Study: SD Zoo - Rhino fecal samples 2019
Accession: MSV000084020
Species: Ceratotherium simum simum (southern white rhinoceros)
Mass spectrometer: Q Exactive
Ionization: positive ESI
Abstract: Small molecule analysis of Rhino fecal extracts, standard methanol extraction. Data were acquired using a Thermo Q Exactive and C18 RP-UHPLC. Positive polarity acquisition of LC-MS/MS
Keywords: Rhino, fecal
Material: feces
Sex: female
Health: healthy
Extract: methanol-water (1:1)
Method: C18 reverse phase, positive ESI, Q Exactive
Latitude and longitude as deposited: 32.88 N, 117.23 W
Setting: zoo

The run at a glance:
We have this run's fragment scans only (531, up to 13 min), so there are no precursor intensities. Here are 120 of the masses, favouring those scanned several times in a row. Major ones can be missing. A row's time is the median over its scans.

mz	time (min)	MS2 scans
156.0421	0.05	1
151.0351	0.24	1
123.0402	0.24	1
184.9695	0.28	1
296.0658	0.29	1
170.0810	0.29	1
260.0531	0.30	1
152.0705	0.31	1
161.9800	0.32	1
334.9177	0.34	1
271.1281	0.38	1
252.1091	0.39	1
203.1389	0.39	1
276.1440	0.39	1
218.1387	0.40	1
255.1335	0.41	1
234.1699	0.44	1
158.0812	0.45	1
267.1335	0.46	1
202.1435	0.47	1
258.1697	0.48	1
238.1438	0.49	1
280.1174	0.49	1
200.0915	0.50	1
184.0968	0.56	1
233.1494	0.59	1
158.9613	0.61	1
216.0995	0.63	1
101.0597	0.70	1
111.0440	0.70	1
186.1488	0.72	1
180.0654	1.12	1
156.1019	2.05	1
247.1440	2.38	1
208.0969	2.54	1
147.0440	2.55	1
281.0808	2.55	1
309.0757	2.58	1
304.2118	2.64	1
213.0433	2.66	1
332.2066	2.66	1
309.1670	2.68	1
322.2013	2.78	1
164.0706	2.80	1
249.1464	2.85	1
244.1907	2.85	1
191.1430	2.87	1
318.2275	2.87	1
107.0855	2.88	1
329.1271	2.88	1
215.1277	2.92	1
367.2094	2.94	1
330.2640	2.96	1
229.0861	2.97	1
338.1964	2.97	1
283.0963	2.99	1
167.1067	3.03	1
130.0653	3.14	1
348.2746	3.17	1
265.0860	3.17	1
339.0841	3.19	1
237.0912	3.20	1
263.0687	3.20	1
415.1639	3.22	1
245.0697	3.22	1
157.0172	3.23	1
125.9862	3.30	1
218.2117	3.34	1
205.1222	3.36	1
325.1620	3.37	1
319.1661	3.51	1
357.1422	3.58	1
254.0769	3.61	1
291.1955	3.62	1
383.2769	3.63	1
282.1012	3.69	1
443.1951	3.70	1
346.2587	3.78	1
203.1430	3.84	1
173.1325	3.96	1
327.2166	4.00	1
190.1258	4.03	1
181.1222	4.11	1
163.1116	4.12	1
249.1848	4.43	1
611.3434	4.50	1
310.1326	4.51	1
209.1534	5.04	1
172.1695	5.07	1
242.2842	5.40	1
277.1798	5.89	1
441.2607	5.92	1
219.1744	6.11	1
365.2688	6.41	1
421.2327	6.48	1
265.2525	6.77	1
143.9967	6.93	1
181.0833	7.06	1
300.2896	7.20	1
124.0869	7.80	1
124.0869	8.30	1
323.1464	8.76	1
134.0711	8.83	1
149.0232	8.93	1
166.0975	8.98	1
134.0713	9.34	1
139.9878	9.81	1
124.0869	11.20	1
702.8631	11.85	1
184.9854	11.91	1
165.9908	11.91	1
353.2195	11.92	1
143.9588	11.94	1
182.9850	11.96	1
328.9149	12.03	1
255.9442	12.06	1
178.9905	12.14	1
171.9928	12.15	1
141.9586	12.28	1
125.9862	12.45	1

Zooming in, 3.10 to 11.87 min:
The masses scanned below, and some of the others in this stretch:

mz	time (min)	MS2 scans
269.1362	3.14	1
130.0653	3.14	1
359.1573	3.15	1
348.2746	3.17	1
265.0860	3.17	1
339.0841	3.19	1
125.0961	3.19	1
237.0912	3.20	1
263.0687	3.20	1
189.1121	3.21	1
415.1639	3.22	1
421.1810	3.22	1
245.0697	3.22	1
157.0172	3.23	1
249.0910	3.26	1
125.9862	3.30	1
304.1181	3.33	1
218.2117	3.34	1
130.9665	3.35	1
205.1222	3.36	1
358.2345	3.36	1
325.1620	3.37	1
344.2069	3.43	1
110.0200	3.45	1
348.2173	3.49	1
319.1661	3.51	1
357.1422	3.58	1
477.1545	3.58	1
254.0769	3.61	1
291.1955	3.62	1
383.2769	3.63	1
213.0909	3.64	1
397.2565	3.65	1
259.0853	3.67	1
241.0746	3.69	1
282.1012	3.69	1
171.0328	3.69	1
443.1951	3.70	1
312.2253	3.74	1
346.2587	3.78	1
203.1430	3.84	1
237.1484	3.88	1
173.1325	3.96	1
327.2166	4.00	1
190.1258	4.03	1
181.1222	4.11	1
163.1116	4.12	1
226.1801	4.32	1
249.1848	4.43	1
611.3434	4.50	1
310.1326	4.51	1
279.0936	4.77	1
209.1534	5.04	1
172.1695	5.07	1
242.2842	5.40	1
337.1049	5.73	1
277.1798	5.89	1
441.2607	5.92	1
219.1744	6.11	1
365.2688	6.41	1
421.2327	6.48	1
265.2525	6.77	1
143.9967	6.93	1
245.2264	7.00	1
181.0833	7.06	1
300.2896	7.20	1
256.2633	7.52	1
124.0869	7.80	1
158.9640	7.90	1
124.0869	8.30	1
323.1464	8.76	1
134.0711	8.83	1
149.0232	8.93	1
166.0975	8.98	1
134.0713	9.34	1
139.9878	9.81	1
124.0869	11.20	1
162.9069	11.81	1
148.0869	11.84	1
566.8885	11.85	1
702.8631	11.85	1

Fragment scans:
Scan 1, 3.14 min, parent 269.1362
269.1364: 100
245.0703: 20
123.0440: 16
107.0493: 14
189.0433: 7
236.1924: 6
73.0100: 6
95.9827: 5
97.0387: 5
Unassigned.

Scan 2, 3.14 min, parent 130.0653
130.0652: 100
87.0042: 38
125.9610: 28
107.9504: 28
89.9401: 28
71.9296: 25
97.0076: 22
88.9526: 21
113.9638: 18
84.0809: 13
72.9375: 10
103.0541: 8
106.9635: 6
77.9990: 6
Best ion formula, uncertain: C9H8N+. Much of the strong signal is not assigned to this ion.

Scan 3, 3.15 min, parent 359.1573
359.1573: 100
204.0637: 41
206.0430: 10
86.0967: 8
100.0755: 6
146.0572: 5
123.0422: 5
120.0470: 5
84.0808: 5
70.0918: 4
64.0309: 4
Best ion formula, uncertain: C17H24N2NaO5+. This scan alone may not settle the call.
Peak assignments: 64.0309 C5H4+•; 84.0808 C5H10N+; 86.0967 C5H12N+; 100.0755 C5H10NO+; 123.0422 C5H8NaO2+; 146.0572 C7H9NNaO+; 204.0637 C9H11NNaO3+; 206.0430 C8H9NNaO4+; 359.1573 precursor

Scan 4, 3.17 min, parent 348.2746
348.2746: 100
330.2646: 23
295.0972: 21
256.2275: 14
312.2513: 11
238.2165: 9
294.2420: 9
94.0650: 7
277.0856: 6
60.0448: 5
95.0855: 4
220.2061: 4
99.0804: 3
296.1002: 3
Likely formula C18H37NO5 ([M+H]+, ion C18H38NO5+).
Ranked candidates for C18H37NO5 [M+H]+: OCCCCCCCCCCCCC(O)C1NC(CO)C(O)C1O (18%); Broussonetine M, OCCCC(O)CCCCCCCCCC1NC(CO)C(O)C1O (13%); OCCCCC(O)CCCCCCCCC1NC(CO)C(O)C1O (8%); not listed (61%)
Peak assignments: 60.0448 C2H6NO+; 94.0650 C6H8N+; 95.0855 C7H11+; 99.0804 C6H11O+; 220.2061 C15H26N+; 238.2165 C15H28NO+; 256.2275 C15H30NO2+; 294.2420 C18H32NO2+; 330.2646 C18H36NO4+; 348.2746 precursor

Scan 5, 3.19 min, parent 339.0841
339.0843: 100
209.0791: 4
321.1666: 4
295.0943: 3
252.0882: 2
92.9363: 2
Best ion formula, uncertain: C17H16NaO6+. This scan alone may not settle the call.

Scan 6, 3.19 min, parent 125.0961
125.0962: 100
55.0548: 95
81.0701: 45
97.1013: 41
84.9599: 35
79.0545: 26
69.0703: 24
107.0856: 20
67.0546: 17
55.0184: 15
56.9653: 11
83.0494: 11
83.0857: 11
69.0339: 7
Likely formula C8H12O ([M+H]+, ion C8H13O+).
Peak assignments: 55.0184 C3H3O+; 55.0548 C4H7+; 67.0546 C5H7+; 69.0339 C4H5O+; 69.0703 C5H9+; 79.0545 C6H7+; 81.0701 C6H9+; 83.0494 C5H7O+; 83.0857 C6H11+; 97.1013 C7H13+; 107.0856 C8H11+; 125.0962 precursor

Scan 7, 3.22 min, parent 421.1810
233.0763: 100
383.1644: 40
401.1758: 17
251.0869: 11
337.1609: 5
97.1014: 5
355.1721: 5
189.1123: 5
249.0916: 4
Losses from the precursor: HF to 401.1758. Low-mass fragments fit 97.1014 C7H13+.

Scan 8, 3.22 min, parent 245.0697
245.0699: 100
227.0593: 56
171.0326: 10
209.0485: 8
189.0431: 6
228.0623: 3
Likely metal adduct ion.

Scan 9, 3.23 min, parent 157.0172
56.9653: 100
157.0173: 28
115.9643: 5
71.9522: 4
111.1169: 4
Likely inorganic or metal-containing ion.

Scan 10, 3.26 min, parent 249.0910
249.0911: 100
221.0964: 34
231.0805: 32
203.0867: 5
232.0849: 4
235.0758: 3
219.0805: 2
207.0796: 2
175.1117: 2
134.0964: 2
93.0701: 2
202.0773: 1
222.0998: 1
Likely formula C17H12O2 ([M+H]+, ion C17H13O2+).
Ranked candidates for C17H12O2 [M+H]+: 16,17-dihydro-15H-cyclopenta[a]phenanthrene-3,4-dione, O=C1C=Cc2c(ccc3c4c(ccc23)CCC4)C1=O (21%); 2,6-dihydro-1H-cyclopenta[a]phenanthrene-3,17-dione, O=C1C=C2CC=c3c4c(ccc3=C2CC1)C(=O)C=C4 (4%); not listed (75%)
Peak assignments: 207.0796 C15H11O+; 219.0805 C16H11O+; 221.0964 C16H13O+; 231.0805 C17H11O+; 235.0758 C16H11O2+; 249.0911 precursor

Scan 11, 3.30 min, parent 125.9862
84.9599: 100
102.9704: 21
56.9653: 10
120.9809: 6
Likely calcium adduct ion: CaC3H4NO2+.

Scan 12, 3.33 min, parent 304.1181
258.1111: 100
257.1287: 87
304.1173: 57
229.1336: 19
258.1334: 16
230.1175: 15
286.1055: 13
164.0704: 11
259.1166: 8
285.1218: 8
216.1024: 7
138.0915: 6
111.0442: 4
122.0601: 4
Losses from the precursor: C2H2O3 to 230.1175. Low-mass fragments fit 138.0915 C8H12NO+.

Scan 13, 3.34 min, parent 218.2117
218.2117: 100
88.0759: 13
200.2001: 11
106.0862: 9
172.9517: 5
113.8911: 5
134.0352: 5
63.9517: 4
Ion formula C12H28NO2+; adduct and structure open.
Peak assignments: 200.2001 C12H26NO+; 218.2117 precursor

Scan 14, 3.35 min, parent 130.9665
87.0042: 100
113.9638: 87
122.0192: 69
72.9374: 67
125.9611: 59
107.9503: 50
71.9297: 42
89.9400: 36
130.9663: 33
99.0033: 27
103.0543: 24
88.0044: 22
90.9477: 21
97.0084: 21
Likely iron adduct ion: FeC2H5NO2+.

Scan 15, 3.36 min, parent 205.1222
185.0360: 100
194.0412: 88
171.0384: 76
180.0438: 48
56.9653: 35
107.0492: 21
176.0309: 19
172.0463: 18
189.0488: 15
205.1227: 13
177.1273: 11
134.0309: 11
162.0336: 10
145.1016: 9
Best ion formula, uncertain: C13H17O2+. This ion alone may not settle the call. Much of the strong signal is not assigned to this ion.

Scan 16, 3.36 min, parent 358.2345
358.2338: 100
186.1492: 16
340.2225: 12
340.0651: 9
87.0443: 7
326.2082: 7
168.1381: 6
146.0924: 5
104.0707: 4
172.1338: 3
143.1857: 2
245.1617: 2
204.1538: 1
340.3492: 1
Best ion formula, uncertain: C17H32N3O5+. This scan alone may not settle the call.
Peak assignments: 87.0443 C4H7O2+; 104.0707 C4H10NO2+; 146.0924 C5H12N3O2+; 168.1381 C10H18NO+; 172.1338 C9H18NO2+; 186.1492 C10H20NO2+; 326.2082 C16H28N3O4+; 340.2225 C17H30N3O4+; 358.2338 precursor

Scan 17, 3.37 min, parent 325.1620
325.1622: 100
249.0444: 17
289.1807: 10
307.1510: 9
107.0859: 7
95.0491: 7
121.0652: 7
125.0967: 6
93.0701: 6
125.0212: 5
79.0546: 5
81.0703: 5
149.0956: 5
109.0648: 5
Best ion formula, uncertain: C15H26NaO6+. This scan alone may not settle the call.
Peak assignments: 79.0546 C6H7+; 81.0703 C6H9+; 93.0701 C7H9+; 95.0491 C6H7O+; 107.0859 C8H11+; 109.0648 C7H9O+; 121.0652 C8H9O+; 125.0212 C4H6NaO3+; 125.0967 C8H13O+; 149.0956 C10H13O+; 307.1510 C15H24NaO5+; 325.1622 precursor

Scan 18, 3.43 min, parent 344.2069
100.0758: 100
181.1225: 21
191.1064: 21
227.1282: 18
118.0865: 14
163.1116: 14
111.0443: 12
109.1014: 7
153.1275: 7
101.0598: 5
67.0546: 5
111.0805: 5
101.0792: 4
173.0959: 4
Likely formula C17H29NO6 ([M+H]+, ion C17H30NO6+).
Peak assignments: 67.0546 C5H7+; 100.0758 C5H10NO+; 101.0598 C5H9O2+; 109.1014 C8H13+; 111.0443 C6H7O2+; 111.0805 C7H11O+; 118.0865 C5H12NO2+; 153.1275 C10H17O+; 163.1116 C11H15O+; 173.0959 C12H13O+; 181.1225 C11H17O2+; 227.1282 C12H19O4+

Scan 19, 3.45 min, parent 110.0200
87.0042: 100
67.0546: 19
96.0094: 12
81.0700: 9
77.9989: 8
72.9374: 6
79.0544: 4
Unassigned.

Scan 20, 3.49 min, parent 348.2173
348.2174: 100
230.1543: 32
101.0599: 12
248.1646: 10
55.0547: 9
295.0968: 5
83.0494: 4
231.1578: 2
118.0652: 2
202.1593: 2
Best ion formula, uncertain: C20H30NO4+.
Ranked candidates for C20H30NO4 [M]+: O=C(O)CCCCCCCC=Cc1cccc[n+]1CCCCC(=O)O (in silico) (13%); O=C(O)CCCCCCCC=Cc1ccc[n+](CCCCC(=O)O)c1 (in silico) (4%); not listed (83%)
Peak assignments: 55.0547 C4H7+; 83.0494 C5H7O+; 101.0599 C5H9O2+; 118.0652 C8H8N+; 202.1593 C14H20N+; 230.1543 C15H20NO+; 248.1646 C15H22NO2+; 348.2174 precursor

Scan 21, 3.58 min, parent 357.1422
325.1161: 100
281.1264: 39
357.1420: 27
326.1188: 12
Likely formula C17H22N2O5 ([M+Na]+, ion C17H22N2NaO5+).
Peak assignments: 281.1264 C15H18N2NaO2+; 325.1161 C16H18N2NaO4+; 357.1420 precursor

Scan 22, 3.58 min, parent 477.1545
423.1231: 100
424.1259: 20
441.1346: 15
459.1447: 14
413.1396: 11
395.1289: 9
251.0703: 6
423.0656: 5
Likely formula C27H24O8 ([M+H]+, ion C27H25O8+).
Peak assignments: 251.0703 C16H11O3+; 395.1289 C26H19O4+; 413.1396 C26H21O5+; 423.1231 C27H19O5+; 441.1346 C27H21O6+; 459.1447 C27H23O7+

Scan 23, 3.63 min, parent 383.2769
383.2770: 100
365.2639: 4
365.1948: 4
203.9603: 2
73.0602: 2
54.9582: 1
Best ion formula, uncertain: C20H40NaO5+. This scan alone may not settle the call.

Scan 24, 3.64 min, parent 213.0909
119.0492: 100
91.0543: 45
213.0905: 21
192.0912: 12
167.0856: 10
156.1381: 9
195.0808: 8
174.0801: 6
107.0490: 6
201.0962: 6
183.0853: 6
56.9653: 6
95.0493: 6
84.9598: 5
Tentatively Dihydroresveratrol, Oc1ccc(CCc2cc(O)cc(O)c2)cc1 (C14H14O3, [M+H-H2O]+). This ion alone may not settle the call.
Peak assignments: 91.0543 C7H7+; 95.0493 C6H7O+; 107.0490 C7H7O+; 119.0492 C8H7O+; 167.0856 C13H11+; 195.0808 C14H11O+; 213.0905 precursor

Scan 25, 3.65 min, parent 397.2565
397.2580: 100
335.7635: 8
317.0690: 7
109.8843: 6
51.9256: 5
Best ion formula, uncertain: C20H38NaO6+. This scan alone may not settle the call.

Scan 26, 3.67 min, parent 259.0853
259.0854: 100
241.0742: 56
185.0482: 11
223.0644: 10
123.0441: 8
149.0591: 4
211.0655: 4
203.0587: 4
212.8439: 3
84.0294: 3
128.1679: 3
Likely metal adduct ion.

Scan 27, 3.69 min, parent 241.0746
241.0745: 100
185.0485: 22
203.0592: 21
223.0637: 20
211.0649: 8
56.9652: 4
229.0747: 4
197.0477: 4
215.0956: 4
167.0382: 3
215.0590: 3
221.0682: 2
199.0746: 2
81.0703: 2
Losses from the precursor: H2O to 223.0637, HF to 221.0682, CH2O to 211.0649. Low-mass fragments fit 81.0703 C6H9+.

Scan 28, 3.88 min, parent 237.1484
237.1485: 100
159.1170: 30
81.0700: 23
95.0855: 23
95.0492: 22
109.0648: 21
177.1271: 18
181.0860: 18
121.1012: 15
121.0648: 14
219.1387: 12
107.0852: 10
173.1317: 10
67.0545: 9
Ion formula C14H21O3+; adduct and structure open.
Peak assignments: 67.0545 C5H7+; 81.0700 C6H9+; 95.0492 C6H7O+; 95.0855 C7H11+; 107.0852 C8H11+; 109.0648 C7H9O+; 121.0648 C8H9O+; 121.1012 C9H13+; 159.1170 C12H15+; 173.1317 C13H17+; 177.1271 C12H17O+; 181.0860 C10H13O3+; 219.1387 C14H19O2+; 237.1485 precursor

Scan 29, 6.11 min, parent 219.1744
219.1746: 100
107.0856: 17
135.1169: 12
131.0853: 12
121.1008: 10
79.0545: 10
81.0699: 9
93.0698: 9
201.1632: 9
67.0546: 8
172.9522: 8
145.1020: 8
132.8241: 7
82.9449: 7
Ion formula C15H23O+; adduct and structure open.
Ranked candidates for C15H22O [M+H]+: Curlone, C=C1C=CC(C(C)CC(=O)C=C(C)C)CC1 (11%); CC1(C)C2CC=C(CC3CCCC3=O)C1C2 (3%); CC1=CC2C(CC1)C1=CCC2(C(C)C)OC1 (3%); not listed (83%)
Peak assignments: 67.0546 C5H7+; 79.0545 C6H7+; 81.0699 C6H9+; 93.0698 C7H9+; 107.0856 C8H11+; 121.1008 C9H13+; 131.0853 C10H11+; 135.1169 C10H15+; 145.1020 C11H13+; 201.1632 C15H21+; 219.1746 precursor

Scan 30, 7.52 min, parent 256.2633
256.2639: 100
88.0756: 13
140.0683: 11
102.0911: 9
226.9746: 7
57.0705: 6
Likely formula C16H33NO ([M+H]+, ion C16H34NO+).
Peak assignments: 57.0705 C4H9+; 88.0756 C4H10NO+; 102.0911 C5H12NO+; 256.2639 precursor

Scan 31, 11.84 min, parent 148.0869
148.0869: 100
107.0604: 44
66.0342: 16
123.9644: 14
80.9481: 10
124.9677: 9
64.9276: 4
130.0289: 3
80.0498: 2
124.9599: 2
Ion formula C8H10N3+; adduct and structure open.
Peak assignments: 66.0342 C4H4N+; 80.0498 C5H6N+; 107.0604 C6H7N2+; 148.0869 precursor

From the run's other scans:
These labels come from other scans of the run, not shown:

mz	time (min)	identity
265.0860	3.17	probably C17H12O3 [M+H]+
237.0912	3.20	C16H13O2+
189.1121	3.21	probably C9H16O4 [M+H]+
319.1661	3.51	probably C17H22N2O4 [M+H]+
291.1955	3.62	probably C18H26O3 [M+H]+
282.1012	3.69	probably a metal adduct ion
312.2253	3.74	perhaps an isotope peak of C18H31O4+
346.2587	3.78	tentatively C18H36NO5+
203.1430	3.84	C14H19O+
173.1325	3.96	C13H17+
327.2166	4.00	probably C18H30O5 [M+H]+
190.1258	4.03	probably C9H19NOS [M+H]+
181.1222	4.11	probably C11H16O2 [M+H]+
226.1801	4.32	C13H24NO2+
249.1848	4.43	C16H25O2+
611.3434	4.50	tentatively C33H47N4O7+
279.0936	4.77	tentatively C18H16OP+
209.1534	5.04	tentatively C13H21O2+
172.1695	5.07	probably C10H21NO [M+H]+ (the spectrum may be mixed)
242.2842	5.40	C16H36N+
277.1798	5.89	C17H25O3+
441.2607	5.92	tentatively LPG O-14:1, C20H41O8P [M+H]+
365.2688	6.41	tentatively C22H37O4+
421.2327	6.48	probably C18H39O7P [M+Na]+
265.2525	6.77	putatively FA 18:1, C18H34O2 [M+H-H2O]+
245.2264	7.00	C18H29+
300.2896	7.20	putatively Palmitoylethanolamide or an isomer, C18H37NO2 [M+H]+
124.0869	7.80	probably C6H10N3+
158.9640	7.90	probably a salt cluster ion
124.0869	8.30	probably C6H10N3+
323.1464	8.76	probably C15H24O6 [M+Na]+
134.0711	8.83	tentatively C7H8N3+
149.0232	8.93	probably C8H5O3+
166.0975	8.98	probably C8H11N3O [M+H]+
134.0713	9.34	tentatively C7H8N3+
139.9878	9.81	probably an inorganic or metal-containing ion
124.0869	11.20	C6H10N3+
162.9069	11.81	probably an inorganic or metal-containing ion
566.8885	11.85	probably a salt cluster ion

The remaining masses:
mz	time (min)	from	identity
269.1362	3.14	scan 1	not assigned
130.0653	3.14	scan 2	tentatively C9H8N+ (the spectrum may be mixed)
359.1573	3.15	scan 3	tentatively C17H24N2NaO5+
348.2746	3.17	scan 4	probably C18H37NO5 [M+H]+
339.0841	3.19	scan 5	tentatively C17H16NaO6+
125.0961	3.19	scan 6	probably C8H12O [M+H]+
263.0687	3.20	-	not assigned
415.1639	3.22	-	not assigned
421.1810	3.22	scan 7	not assigned
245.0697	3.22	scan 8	probably a metal adduct ion
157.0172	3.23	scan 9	probably an inorganic or metal-containing ion
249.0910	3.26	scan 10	probably C17H12O2 [M+H]+
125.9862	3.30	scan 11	probably a calcium adduct ion
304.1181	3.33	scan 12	not assigned
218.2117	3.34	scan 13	C12H28NO2+
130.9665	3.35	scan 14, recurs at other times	probably an iron adduct ion (perhaps background, or a peak's tail)
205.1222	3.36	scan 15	tentatively C13H17O2+ (the spectrum may be mixed)
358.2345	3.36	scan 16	tentatively C17H32N3O5+
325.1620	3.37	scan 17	tentatively C15H26NaO6+
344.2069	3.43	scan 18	probably C17H29NO6 [M+H]+
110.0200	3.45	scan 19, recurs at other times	not assigned (perhaps background, or a peak's tail)
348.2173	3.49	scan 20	tentatively C20H30NO4+
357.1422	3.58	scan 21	probably C17H22N2O5 [M+Na]+
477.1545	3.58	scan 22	probably C27H24O8 [M+H]+
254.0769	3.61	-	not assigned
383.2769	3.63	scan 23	tentatively C20H40NaO5+
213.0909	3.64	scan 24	tentatively Dihydroresveratrol, C14H14O3 [M+H-H2O]+
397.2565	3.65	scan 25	tentatively C20H38NaO6+
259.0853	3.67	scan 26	probably a metal adduct ion
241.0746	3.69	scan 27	not assigned
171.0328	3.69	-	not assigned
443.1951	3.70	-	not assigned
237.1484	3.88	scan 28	C14H21O3+
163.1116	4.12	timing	probably [M+H-H2O]+ of the molecule that gives 181.1222 (C11H16O2)
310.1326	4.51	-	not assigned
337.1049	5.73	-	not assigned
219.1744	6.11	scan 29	C15H23O+
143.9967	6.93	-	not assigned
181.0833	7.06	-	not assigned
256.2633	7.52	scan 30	probably C16H33NO [M+H]+
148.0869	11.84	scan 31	C8H10N3+
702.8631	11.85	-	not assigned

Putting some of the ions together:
- At 4.11 min, 2 masses probably come from one molecule, C11H16O2: 181.1222 [M+H]+ and 163.1116 [M+H-H2O]+.